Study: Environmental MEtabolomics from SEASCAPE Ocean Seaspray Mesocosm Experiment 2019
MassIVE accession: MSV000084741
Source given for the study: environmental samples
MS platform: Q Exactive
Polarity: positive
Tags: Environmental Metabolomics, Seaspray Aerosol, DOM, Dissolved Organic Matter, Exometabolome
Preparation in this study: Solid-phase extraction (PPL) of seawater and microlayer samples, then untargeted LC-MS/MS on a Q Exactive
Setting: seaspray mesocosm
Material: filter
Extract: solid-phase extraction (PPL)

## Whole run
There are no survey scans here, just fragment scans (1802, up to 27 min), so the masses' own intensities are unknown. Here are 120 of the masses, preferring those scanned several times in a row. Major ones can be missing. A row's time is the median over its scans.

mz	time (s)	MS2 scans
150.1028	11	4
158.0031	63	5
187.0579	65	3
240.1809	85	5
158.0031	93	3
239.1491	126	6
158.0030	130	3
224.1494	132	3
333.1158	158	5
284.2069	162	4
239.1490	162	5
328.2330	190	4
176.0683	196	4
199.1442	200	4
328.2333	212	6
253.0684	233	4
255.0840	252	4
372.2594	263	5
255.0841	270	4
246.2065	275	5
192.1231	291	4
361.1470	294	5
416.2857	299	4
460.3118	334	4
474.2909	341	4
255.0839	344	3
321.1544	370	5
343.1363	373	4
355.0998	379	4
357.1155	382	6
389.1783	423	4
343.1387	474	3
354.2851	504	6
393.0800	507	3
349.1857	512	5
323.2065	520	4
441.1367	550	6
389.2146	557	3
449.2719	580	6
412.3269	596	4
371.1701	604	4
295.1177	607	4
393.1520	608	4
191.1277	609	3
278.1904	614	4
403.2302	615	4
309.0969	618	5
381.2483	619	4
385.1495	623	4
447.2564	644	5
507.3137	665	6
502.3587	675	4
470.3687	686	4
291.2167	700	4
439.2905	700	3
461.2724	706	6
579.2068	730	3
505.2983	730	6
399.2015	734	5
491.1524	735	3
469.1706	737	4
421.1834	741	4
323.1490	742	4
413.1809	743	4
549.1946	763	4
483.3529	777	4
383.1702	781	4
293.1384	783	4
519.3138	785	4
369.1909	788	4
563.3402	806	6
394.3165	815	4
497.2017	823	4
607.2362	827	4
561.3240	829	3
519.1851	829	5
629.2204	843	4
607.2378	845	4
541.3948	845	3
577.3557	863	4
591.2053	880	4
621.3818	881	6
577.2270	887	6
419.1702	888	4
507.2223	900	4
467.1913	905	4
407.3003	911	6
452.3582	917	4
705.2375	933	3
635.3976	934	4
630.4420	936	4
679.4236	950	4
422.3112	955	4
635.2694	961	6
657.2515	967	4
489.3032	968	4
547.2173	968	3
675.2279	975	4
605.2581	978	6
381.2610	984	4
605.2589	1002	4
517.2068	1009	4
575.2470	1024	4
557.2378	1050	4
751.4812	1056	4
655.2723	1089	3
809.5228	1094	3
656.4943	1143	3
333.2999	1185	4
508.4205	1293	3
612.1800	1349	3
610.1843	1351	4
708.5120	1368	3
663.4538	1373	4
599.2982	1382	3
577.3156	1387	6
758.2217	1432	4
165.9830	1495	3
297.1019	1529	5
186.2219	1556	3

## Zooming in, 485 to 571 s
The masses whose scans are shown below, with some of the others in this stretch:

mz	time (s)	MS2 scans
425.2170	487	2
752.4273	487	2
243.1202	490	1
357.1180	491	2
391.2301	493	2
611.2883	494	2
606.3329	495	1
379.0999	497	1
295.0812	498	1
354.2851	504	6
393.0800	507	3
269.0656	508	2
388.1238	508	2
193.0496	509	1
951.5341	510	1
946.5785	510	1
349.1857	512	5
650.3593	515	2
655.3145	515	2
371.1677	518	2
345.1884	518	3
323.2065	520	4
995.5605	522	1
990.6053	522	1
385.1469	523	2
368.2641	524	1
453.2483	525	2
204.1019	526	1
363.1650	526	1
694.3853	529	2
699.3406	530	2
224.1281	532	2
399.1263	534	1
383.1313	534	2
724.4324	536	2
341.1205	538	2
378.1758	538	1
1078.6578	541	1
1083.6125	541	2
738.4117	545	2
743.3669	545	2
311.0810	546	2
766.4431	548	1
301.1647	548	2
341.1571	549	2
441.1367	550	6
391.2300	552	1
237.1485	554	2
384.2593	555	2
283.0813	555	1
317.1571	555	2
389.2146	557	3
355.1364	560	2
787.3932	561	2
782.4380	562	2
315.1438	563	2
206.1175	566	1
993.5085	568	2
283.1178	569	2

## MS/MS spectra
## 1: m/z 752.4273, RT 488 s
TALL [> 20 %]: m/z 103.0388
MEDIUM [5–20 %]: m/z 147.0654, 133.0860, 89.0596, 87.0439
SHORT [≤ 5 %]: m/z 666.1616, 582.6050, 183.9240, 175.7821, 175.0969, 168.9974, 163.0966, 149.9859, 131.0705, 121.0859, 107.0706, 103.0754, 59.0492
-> Tentative composition C32H66NO18+. Confidence 0.68.
Fragment ions: 87.0439: C4H7O2+; 89.0596: C4H9O2+; 103.0388: C4H7O3+; 103.0754: C5H11O2+; 131.0705: C6H11O3+; 133.0860: C6H13O3+; 147.0654: C6H11O4+
Chance of each structure for C32H62O18 [M+NH4]+: 0.07 COC(=O)CCOCCOCCOCCOCCOCCOCCOCCOCCOCCOCCOCCOCCOCCOCC(=O)O (in silico); 0.05 COC(=O)COCCOCCOCCOCCOCCOCCOCCOCCOCCOCCOCCOCCOCCOCC(=O)OC; 0.04 CC(=O)OCCOCCOCCOCCOCCOCCOCCOCCOCCOCCOCCOCCOCCOCCOCC(=O)O (in silico); 0.84 something else

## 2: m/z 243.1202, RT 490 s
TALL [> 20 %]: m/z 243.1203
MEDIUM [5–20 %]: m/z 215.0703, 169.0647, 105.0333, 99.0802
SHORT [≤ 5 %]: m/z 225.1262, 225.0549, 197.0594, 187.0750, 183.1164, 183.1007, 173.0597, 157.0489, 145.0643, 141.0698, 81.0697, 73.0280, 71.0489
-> Small ions: 141.0698 C11H9+, 99.0802 C6H11O+, 81.0697 C6H9+, 73.0280 C3H5O2+, 71.0489 C4H7O+.

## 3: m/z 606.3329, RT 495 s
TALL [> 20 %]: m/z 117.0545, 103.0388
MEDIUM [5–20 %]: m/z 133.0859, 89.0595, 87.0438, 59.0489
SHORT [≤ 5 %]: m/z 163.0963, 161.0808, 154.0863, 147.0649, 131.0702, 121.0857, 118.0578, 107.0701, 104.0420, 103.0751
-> Likely COC(=O)COCCOCCOCCOCCOCCOCCOCCOCCOCCOCCOCC(=O)O (C25H48O15, [M+NH4]+). Confidence 0.71.
Fragment ions: 59.0489: C3H7O+; 87.0438: C4H7O2+; 89.0595: C4H9O2+; 103.0388: C4H7O3+; 117.0545: C5H9O3+; 133.0859: C6H13O3+; 161.0808: C7H13O4+
Chance of each structure for C25H48O15 [M+NH4]+: 0.71 COC(=O)COCCOCCOCCOCCOCCOCCOCCOCCOCCOCCOCC(=O)O; 0.29 something else

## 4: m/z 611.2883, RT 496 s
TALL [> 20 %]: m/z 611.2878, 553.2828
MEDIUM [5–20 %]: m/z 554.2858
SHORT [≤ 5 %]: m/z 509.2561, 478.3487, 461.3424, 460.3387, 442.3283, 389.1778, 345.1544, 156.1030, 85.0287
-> Elutes with scan 3, and the two masses fit one molecule, C25H48O15, as [M+NH4]+ there and [M+Na]+ here. [M+Na]+ of C25H48O15; best candidate, uncertain: COC(=O)COCCOCCOCCOCCOCCOCCOCCOCCOCCOCCOCC(=O)O. This ion alone may not settle the call. Confidence 0.66.
Fragment ions: 553.2828: C23H46NaO13+ loss of C2H2O2; 611.2878: precursor

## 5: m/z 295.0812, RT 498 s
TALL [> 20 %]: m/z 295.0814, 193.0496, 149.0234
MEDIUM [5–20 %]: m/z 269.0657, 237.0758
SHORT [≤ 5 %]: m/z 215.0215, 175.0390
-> Tentative composition C14H15O7+. Possibly formed in the source. Confidence 0.80.
Fragment ions: 149.0234: C8H5O3+ loss of C6H10O4; 193.0496: C10H9O4+ loss of C4H6O3; 237.0758: C12H13O5+ loss of C2H2O2; 269.0657: C12H13O7+ loss of C2H2; 295.0814: precursor

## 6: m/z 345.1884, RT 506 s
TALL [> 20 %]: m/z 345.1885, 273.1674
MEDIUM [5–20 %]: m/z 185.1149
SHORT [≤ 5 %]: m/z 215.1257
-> Tentative composition C15H30NaO7+. Confidence 0.90.
Fragment ions: 185.1149: C8H18NaO3+ loss of C7H12O4; 273.1674: C12H26NaO5+ loss of C3H4O2; 345.1885: precursor

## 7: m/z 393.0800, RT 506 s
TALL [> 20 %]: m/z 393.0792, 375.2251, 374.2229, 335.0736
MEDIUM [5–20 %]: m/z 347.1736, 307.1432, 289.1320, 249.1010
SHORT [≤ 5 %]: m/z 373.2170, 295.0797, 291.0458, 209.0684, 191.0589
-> Tentative composition C16H18NaO10+. This ion alone may not settle the call.

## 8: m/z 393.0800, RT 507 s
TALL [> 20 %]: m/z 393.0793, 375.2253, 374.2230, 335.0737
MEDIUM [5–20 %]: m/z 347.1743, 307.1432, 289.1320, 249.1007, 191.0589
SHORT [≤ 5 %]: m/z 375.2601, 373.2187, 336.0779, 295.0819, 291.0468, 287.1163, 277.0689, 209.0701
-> Tentative composition C16H18NaO10+. This ion alone may not settle the call.

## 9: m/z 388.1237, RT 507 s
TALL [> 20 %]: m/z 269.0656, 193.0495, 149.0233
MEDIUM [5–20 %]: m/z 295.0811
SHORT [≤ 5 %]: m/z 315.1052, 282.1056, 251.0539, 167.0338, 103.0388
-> C16H22NO10+; most likely C16H18O10 as [M+NH4]+. No structure assigned. Confidence 0.97.
Fragment ions: 103.0388: C4H7O3+; 149.0233: C8H5O3+; 193.0495: C10H9O4+ loss of C6H13NO6; 269.0656: C12H13O7+ loss of C4H9NO3; 295.0811: C14H15O7+ loss of C2H7NO3

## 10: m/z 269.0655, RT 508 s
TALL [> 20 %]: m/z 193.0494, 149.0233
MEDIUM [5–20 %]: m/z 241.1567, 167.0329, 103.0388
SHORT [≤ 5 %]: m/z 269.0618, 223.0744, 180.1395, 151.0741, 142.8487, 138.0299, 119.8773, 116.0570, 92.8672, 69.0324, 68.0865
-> Candidate ion formulas, none certain: C12H13O7+, score 0.86. Top candidate: [M+H]+ of C12H12O7. If C12H13O7+: fragment formulas: 193.0494 C10H9O4+, 167.0329 C8H7O4+, 149.0233 C8H5O3+, 103.0388 C4H7O3+.

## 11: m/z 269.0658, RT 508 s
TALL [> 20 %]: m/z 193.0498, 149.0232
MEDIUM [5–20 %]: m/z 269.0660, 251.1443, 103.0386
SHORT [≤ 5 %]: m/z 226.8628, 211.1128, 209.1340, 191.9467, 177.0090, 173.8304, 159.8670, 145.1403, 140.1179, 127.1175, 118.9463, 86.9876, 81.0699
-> Candidate ion formulas, none certain: C12H13O7+, score 0.91. Top candidate: [M+H]+ of C12H12O7. If C12H13O7+: fragments: 193.0498 C10H9O4+, 149.0232 C8H5O3+, 103.0386 C4H7O3+.

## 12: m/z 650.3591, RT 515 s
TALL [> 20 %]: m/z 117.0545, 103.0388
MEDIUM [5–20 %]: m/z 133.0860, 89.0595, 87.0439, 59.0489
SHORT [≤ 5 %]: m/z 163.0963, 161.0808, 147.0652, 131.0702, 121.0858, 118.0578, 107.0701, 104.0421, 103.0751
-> Likely COC(=O)COCCOCCOCCOCCOCCOCCOCCOCCOCCOCCOCCOCC(=O)O (C27H52O16, [M+NH4]+). Confidence 0.71.
Fragment ions: 59.0489: C3H7O+; 87.0439: C4H7O2+; 89.0595: C4H9O2+; 103.0388: C4H7O3+; 117.0545: C5H9O3+; 133.0860: C6H13O3+; 161.0808: C7H13O4+
Chance of each structure for C27H52O16 [M+NH4]+: 0.71 COC(=O)COCCOCCOCCOCCOCCOCCOCCOCCOCCOCCOCCOCC(=O)O; 0.29 something else

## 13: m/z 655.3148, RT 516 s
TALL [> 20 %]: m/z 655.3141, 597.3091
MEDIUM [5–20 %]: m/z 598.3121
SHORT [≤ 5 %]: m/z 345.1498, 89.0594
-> Comes out with scan 12, and the two masses fit one molecule, C27H52O16, as [M+NH4]+ there and [M+Na]+ here. So this ion is probably C27H52NaO16+.
Fragment ions: 89.0594: C4H9O2+; 597.3091: C25H50NaO14+ loss of C2H2O2; 655.3141: precursor

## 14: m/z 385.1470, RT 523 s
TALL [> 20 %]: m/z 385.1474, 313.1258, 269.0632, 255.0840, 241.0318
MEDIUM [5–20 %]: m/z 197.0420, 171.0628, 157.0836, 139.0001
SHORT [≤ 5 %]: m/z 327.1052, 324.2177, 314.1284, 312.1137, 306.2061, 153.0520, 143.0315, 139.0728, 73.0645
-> C16H26NaO9+; most likely C16H26O9 as [M+Na]+. No structure assigned. Confidence 0.99.
Fragment ions: 139.0001: C4H4NaO4+; 157.0836: C6H14NaO3+; 171.0628: C6H12NaO4+; 197.0420: C7H10NaO5+ loss of C9H16O4; 241.0318: C8H10NaO7+ loss of C8H16O2; 255.0840: C10H16NaO6+ loss of C6H10O3; 269.0632: C10H14NaO7+ loss of C6H12O2; 313.1258: C13H22NaO7+ loss of C3H4O2; 385.1474: precursor

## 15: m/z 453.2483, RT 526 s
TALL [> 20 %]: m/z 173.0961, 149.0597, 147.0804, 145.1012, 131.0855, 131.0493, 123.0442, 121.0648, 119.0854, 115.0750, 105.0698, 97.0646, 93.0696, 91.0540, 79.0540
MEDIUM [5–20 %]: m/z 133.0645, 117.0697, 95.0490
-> Composition C24H37O8+; not identified further. Confidence 1.00.
Fragment ions: 79.0540: C6H7+; 91.0540: C7H7+; 93.0696: C7H9+; 95.0490: C6H7O+; 97.0646: C6H9O+; 105.0698: C8H9+; 115.0750: C6H11O2+; 117.0697: C9H9+; 119.0854: C9H11+; 121.0648: C8H9O+; 123.0442: C7H7O2+; 131.0493: C9H7O+; 131.0855: C10H11+; 133.0645: C9H9O+; 145.1012: C11H13+; 147.0804: C10H11O+; 149.0597: C9H9O2+; 173.0961: C12H13O+

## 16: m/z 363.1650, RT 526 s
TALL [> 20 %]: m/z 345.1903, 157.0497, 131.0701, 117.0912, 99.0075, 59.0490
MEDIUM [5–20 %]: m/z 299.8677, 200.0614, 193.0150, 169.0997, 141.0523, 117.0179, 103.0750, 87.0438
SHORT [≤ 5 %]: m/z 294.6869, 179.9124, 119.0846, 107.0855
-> Comes out with scan 14, and the two masses fit one molecule, C16H26O9, as [M+Na]+ there and [M+H]+ here. The ion is then C16H27O9+.
Fragment ions: 59.0490: C3H7O+; 87.0438: C4H7O2+; 99.0075: C4H3O3+; 103.0750: C5H11O2+; 107.0855: C8H11+; 117.0179: C4H5O4+; 117.0912: C6H13O2+; 119.0846: C9H11+; 131.0701: C6H11O3+; 157.0497: C7H9O4+

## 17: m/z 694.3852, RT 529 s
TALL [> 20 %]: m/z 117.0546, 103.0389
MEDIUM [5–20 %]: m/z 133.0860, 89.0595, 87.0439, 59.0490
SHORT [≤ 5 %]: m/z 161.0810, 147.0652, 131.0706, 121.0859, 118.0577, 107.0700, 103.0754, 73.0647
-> [M+NH4]+ of C29H56O17; best candidate, uncertain: COC(=O)COCCOCCOCCOCCOCCOCCOCCOCCOCCOCCOCCOCCOCC(=O)O. Confidence 0.62.
Fragment ions: 59.0490: C3H7O+; 87.0439: C4H7O2+; 89.0595: C4H9O2+; 103.0389: C4H7O3+; 117.0546: C5H9O3+; 133.0860: C6H13O3+; 161.0810: C7H13O4+
Chance of each structure for C29H56O17 [M+NH4]+: 0.62 COC(=O)COCCOCCOCCOCCOCCOCCOCCOCCOCCOCCOCCOCCOCC(=O)O; 0.38 something else

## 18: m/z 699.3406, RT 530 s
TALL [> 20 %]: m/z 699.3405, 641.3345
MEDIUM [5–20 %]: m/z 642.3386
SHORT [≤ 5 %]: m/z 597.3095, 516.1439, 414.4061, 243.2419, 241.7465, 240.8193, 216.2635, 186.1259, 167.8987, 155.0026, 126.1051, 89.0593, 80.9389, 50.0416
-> Elutes with scan 17, and together they fit one molecule, C29H56O17, as [M+NH4]+ there and [M+Na]+ here. That would make the ion C29H56NaO17+.
Fragment ions: 641.3345: C27H54NaO15+ loss of C2H2O2; 699.3405: precursor
Chance of each structure for C29H56O17 [M+Na]+: 0.45 COC(=O)COCCOCCOCCOCCOCCOCCOCCOCCOCCOCCOCCOCCOCC(=O)O; 0.55 something else

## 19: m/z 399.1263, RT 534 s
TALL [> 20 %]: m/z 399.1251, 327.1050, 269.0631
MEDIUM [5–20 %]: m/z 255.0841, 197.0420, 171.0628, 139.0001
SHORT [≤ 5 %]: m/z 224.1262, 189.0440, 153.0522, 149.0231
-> Tentative composition C16H24NaO10+. Confidence 0.85.
Fragment ions: 139.0001: C4H4NaO4+; 171.0628: C6H12NaO4+; 197.0420: C7H10NaO5+; 255.0841: C10H16NaO6+ loss of C6H8O4; 269.0631: C10H14NaO7+ loss of C6H10O3; 327.1050: C13H20NaO8+ loss of C3H4O2; 399.1251: precursor

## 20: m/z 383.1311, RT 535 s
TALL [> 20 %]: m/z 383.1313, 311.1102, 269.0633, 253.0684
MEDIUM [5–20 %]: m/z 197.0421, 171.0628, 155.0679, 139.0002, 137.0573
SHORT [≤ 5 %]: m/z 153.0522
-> C16H24NaO9+; most likely C16H24O9 as [M+Na]+. No structure assigned. Confidence 0.99.
Fragment ions: 137.0573: C6H10NaO2+; 139.0002: C4H4NaO4+; 155.0679: C6H12NaO3+; 171.0628: C6H12NaO4+; 197.0421: C7H10NaO5+ loss of C9H14O4; 253.0684: C10H14NaO6+ loss of C6H10O3; 269.0633: C10H14NaO7+ loss of C6H10O2; 311.1102: C13H20NaO7+ loss of C3H4O2; 383.1313: precursor

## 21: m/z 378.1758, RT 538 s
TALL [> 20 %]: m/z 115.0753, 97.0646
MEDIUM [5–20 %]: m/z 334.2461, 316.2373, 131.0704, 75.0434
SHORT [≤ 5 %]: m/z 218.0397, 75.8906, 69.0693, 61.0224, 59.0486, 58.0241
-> Comes out with scan 20, and together they fit one molecule, C16H24O9, as [M+Na]+ there and [M+NH4]+ here. That would make the ion C16H28NO9+.
Fragment ions: 75.0434: C3H7O2+; 97.0646: C6H9O+; 115.0753: C6H11O2+; 131.0704: C6H11O3+

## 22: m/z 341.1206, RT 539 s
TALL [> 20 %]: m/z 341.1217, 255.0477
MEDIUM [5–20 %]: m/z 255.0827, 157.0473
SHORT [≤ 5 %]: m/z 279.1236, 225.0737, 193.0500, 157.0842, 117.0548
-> C14H22NaO8+; most likely C14H22O8 as [M+Na]+. No structure assigned. Confidence 0.99.
Fragment ions: 157.0473: C5H10NaO4+ loss of C9H12O4; 225.0737: C9H14NaO5+ loss of C5H8O3; 255.0477: C9H12NaO7+ loss of C5H10O; 341.1217: precursor

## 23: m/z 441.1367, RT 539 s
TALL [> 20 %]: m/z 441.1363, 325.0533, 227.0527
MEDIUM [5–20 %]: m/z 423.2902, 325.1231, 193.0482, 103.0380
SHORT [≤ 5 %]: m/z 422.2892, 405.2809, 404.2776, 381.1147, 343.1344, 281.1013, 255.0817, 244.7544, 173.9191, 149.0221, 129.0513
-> Tentative composition C18H26NaO11+. This scan alone may not settle the call. Confidence 0.69.
Fragment ions: 103.0380: C4H7O3+; 129.0513: C4H10NaO3+; 227.0527: C8H12NaO6+; 325.0533: C12H14NaO9+ loss of C6H12O2; 441.1363: precursor

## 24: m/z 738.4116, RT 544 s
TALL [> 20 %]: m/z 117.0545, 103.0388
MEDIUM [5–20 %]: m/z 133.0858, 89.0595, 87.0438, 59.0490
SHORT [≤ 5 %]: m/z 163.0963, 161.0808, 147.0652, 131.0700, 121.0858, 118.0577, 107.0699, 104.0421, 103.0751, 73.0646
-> [M+NH4]+ of C31H60O18; best candidate, uncertain: COC(=O)COCCOCCOCCOCCOCCOCCOCCOCCOCCOCCOCCOCCOCCOCC(=O)O. Confidence 0.54.
Fragment ions: 59.0490: C3H7O+; 87.0438: C4H7O2+; 89.0595: C4H9O2+; 103.0388: C4H7O3+; 117.0545: C5H9O3+; 133.0858: C6H13O3+; 161.0808: C7H13O4+
Chance of each structure for C31H60O18 [M+NH4]+: 0.54 COC(=O)COCCOCCOCCOCCOCCOCCOCCOCCOCCOCCOCCOCCOCCOCC(=O)O; 0.46 something else

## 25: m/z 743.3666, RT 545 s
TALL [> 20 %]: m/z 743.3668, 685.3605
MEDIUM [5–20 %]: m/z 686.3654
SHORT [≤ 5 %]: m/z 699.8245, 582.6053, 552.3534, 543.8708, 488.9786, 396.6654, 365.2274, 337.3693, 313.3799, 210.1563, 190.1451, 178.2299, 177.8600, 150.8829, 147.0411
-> Appears at about the same time as scan 24, and the two masses fit one molecule, C31H60O18, as [M+NH4]+ there and [M+Na]+ here. So this ion is probably C31H60NaO18+.
Fragment ions: 365.2274: C28H29+; 685.3605: C29H58NaO16+ loss of C2H2O2; 743.3668: precursor

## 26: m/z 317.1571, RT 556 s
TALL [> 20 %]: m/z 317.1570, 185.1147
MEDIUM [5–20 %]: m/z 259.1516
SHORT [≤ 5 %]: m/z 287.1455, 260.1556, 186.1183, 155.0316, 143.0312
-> C13H26NaO7+; most likely C13H26O7 as [M+Na]+. No structure assigned. Confidence 0.79.
Fragment ions: 185.1147: C8H18NaO3+ loss of C5H8O4; 259.1516: C11H24NaO5+ loss of C2H2O2; 317.1570: precursor

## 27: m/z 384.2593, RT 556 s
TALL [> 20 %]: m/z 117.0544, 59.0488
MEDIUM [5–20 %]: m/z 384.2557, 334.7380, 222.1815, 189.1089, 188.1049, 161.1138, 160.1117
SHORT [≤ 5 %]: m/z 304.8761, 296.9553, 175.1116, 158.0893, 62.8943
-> C17H38NO8+; most likely C17H34O8 as [M+NH4]+. No structure assigned. This scan alone may not settle the call. Confidence 0.79.
Fragment ions: 59.0488: C3H7O+; 117.0544: C5H9O3+; 160.1117: C11H14N+; 175.1116: C12H15O+; 384.2557: precursor
Chance of each structure for C17H34O8 [M+NH4]+: 0.11 CCCCOCCOCCOCCOCCOCCOCC(=O)OC; 0.89 something else

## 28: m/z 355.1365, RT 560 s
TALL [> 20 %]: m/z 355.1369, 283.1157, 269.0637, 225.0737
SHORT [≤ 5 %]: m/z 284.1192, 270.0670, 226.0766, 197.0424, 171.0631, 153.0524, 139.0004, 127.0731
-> C15H24NaO8+; most likely C15H24O8 as [M+Na]+. No structure assigned. Confidence 0.99.
Fragment ions: 139.0004: C4H4NaO4+; 171.0631: C6H12NaO4+ loss of C9H12O4; 197.0424: C7H10NaO5+ loss of C8H14O3; 225.0737: C9H14NaO5+ loss of C6H10O3; 269.0637: C10H14NaO7+ loss of C5H10O; 283.1157: C12H20NaO6+ loss of C3H4O2; 355.1369: precursor

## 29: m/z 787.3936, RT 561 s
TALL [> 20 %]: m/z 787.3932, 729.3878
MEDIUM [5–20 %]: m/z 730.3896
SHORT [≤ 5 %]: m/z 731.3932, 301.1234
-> [M+Na]+ of C33H64O19; best candidate, uncertain: COC(=O)COCCOCCOCCOCCOCCOCCOCCOCCOCCOCCOCCOCCOCCOCCOCC(=O)O. Confidence 0.60. Class: Carboxylic acids and derivatives. This ion alone may not settle the call.
Fragment ions: 729.3878: C31H62NaO17+ loss of C2H2O2; 787.3932: precursor

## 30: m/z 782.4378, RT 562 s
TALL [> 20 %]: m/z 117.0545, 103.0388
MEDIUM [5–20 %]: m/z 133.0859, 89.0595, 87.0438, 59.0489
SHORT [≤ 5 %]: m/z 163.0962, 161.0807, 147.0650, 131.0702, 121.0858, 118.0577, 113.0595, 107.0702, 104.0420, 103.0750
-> Elutes with scan 29, and together they fit one molecule, C33H64O19, as [M+Na]+ there and [M+NH4]+ here. [M+NH4]+ of C33H64O19; best candidate, uncertain: COC(=O)COCCOCCOCCOCCOCCOCCOCCOCCOCCOCCOCCOCCOCCOCCOCC(=O)O. Confidence 0.66.
Fragment ions: 59.0489: C3H7O+; 87.0438: C4H7O2+; 89.0595: C4H9O2+; 103.0388: C4H7O3+; 117.0545: C5H9O3+; 133.0859: C6H13O3+; 161.0807: C7H13O4+
Chance of each structure for C33H64O19 [M+NH4]+: 0.66 COC(=O)COCCOCCOCCOCCOCCOCCOCCOCCOCCOCCOCCOCCOCCOCCOCC(=O)O; 0.34 something else

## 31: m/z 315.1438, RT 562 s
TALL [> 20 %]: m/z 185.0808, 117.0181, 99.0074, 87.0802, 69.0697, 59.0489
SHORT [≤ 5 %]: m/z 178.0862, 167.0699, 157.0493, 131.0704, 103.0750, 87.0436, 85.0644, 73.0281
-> Tentative composition C15H23O7+. Confidence 0.85.
Fragment ions: 59.0489: C3H7O+; 69.0697: C5H9+; 87.0802: C5H11O+; 99.0074: C4H3O3+; 117.0181: C4H5O4+ loss of C11H18O3; 131.0704: C6H11O3+ loss of C9H12O4; 185.0808: C9H13O4+ loss of C6H10O3
Chance of each structure for C15H22O7 [M+H]+: 0.12 CC1(C)COC(=O)C=CC(=O)OCC(C)(C)COC(=O)OC1 (in silico); 0.88 something else

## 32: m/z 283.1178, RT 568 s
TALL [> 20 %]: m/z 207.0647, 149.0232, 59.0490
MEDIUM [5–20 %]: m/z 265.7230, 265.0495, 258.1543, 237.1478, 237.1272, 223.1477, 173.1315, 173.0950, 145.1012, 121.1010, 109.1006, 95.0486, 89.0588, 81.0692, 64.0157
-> C14H19O6+; most likely C14H18O6 as [M+H]+. No structure assigned. Confidence 0.91.
Fragment ions: 59.0490: C3H7O+; 81.0692: C6H9+; 89.0588: C4H9O2+ loss of C10H10O4; 95.0486: C6H7O+ loss of C8H12O5; 109.1006: C8H13+ loss of C6H6O6; 121.1010: C9H13+ loss of C5H6O6; 145.1012: C11H13+ loss of C3H6O6; 149.0232: C8H5O3+ loss of C6H14O3; 207.0647: C11H11O4+ loss of C3H8O2
Chance of each structure for C14H18O6 [M+H]+: 0.16 Bis(2-methoxyethyl) phthalate, COCCOC(=O)c1ccccc1C(=O)OCCOC; 0.04 bis(3-hydroxypropyl) benzene-1,4-dicarboxylate, O=C(OCCCO)c1ccc(C(=O)OCCCO)cc1; 0.80 something else

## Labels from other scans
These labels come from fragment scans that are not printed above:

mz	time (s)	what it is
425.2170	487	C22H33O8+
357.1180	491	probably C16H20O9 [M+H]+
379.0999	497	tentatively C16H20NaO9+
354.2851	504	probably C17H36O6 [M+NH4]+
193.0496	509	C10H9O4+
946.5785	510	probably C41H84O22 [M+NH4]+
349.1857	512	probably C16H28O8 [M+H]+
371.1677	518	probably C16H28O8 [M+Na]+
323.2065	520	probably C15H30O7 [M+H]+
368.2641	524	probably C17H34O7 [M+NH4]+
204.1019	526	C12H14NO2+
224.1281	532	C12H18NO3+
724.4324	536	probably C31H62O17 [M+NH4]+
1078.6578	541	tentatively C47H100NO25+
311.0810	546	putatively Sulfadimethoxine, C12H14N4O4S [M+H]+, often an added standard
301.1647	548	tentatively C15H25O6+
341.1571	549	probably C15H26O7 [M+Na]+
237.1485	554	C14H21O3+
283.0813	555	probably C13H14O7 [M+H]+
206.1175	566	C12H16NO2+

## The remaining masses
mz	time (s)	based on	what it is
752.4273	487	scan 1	tentatively C32H66NO18+
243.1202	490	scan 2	unknown
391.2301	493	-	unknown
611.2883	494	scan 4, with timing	probably [M+Na]+ of the molecule that gives 606.3329 (C25H48O15), usually a lab contaminant
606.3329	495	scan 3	likely COC(=O)COCCOCCOCCOCCOCCOCCOCCOCCOCCOCCOCC(=O)O, C25H48O15 [M+NH4]+, usually a lab contaminant
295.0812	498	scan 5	tentatively C14H15O7+
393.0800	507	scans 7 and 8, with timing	probably [M+Na]+ of the molecule that gives 388.1238 (C16H18O10)
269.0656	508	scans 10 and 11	unknown
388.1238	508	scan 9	probably C16H18O10 [M+NH4]+
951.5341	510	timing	probably [M+Na]+ of the molecule that gives 946.5785 (C41H84O22)
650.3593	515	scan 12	likely COC(=O)COCCOCCOCCOCCOCCOCCOCCOCCOCCOCCOCCOCC(=O)O, C27H52O16 [M+NH4]+, usually a lab contaminant
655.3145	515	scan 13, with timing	probably [M+Na]+ of the molecule that gives 650.3593 (C27H52O16), usually a lab contaminant
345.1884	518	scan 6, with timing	probably [M+Na]+ of the molecule that gives 323.2065 (C15H30O7)
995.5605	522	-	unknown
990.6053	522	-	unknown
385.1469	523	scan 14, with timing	probably [M+Na]+ of the molecule that gives 363.1650 (C16H26O9)
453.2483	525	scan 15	C24H37O8+
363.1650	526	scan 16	probably C16H26O9 [M+H]+
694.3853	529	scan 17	tentatively COC(=O)COCCOCCOCCOCCOCCOCCOCCOCCOCCOCCOCCOCCOCC(=O)O, C29H56O17 [M+NH4]+, usually a lab contaminant
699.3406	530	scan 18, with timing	probably [M+Na]+ of the molecule that gives 694.3853 (C29H56O17), usually a lab contaminant
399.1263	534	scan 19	tentatively C16H24NaO10+
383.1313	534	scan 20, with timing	probably [M+Na]+ of the molecule that gives 378.1758 (C16H24O9)
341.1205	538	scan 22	probably C14H22O8 [M+Na]+
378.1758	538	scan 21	probably C16H24O9 [M+NH4]+
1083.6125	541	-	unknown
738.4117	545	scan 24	tentatively COC(=O)COCCOCCOCCOCCOCCOCCOCCOCCOCCOCCOCCOCCOCCOCC(=O)O, C31H60O18 [M+NH4]+, usually a lab contaminant
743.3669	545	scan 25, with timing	probably [M+Na]+ of the molecule that gives 738.4117 (C31H60O18), usually a lab contaminant
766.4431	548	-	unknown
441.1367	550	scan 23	tentatively C18H26NaO11+
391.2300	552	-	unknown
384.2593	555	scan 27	probably C17H34O8 [M+NH4]+
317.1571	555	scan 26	probably C13H26O7 [M+Na]+
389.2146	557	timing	probably [M+Na]+ of the molecule that gives 384.2593 (C17H34O8)
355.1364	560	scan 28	probably C15H24O8 [M+Na]+
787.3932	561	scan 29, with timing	probably [M+Na]+ of the molecule that gives 782.4380 (C33H64O19), usually a lab contaminant
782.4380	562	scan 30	tentatively COC(=O)COCCOCCOCCOCCOCCOCCOCCOCCOCCOCCOCCOCCOCCOCCOCC(=O)O, C33H64O19 [M+NH4]+, usually a lab contaminant
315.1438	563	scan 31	tentatively C15H23O7+
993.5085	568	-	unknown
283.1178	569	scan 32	probably C14H18O6 [M+H]+

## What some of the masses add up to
- At 495 s, 2 masses probably come from one molecule, likely COC(=O)COCCOCCOCCOCCOCCOCCOCCOCCOCCOCCOCC(=O)O (C25H48O15), usually a lab contaminant: 606.3329 [M+NH4]+ and 611.2883 [M+Na]+.
- At 508 s, 2 masses probably come from one molecule, C16H18O10: 388.1238 [M+NH4]+ and 393.0800 [M+Na]+.
- At 510 s, 2 masses probably come from one molecule, C41H84O22: 946.5785 [M+NH4]+ and 951.5341 [M+Na]+.
- At 515 s, 2 masses probably come from one molecule, likely COC(=O)COCCOCCOCCOCCOCCOCCOCCOCCOCCOCCOCCOCC(=O)O (C27H52O16), usually a lab contaminant: 650.3593 [M+NH4]+ and 655.3145 [M+Na]+.
- At 520 s, 2 masses probably come from one molecule, C15H30O7: 323.2065 [M+H]+ and 345.1884 [M+Na]+.
- At 526 s, 2 masses probably come from one molecule, C16H26O9: 363.1650 [M+H]+ and 385.1469 [M+Na]+.
- At 529 s, 2 masses probably come from one molecule, tentatively COC(=O)COCCOCCOCCOCCOCCOCCOCCOCCOCCOCCOCCOCCOCC(=O)O (C29H56O17), usually a lab contaminant: 694.3853 [M+NH4]+ and 699.3406 [M+Na]+.
- At 538 s, 2 masses probably come from one molecule, C16H24O9: 378.1758 [M+NH4]+ and 383.1313 [M+Na]+.
- At 545 s, 2 masses probably come from one molecule, tentatively COC(=O)COCCOCCOCCOCCOCCOCCOCCOCCOCCOCCOCCOCCOCCOCC(=O)O (C31H60O18), usually a lab contaminant: 738.4117 [M+NH4]+ and 743.3669 [M+Na]+.
- At 555 s, 2 masses probably come from one molecule, C17H34O8: 384.2593 [M+NH4]+ and 389.2146 [M+Na]+.
- At 562 s, 2 masses probably come from one molecule, tentatively COC(=O)COCCOCCOCCOCCOCCOCCOCCOCCOCCOCCOCCOCCOCCOCCOCC(=O)O (C33H64O19), usually a lab contaminant: 782.4380 [M+NH4]+ and 787.3932 [M+Na]+.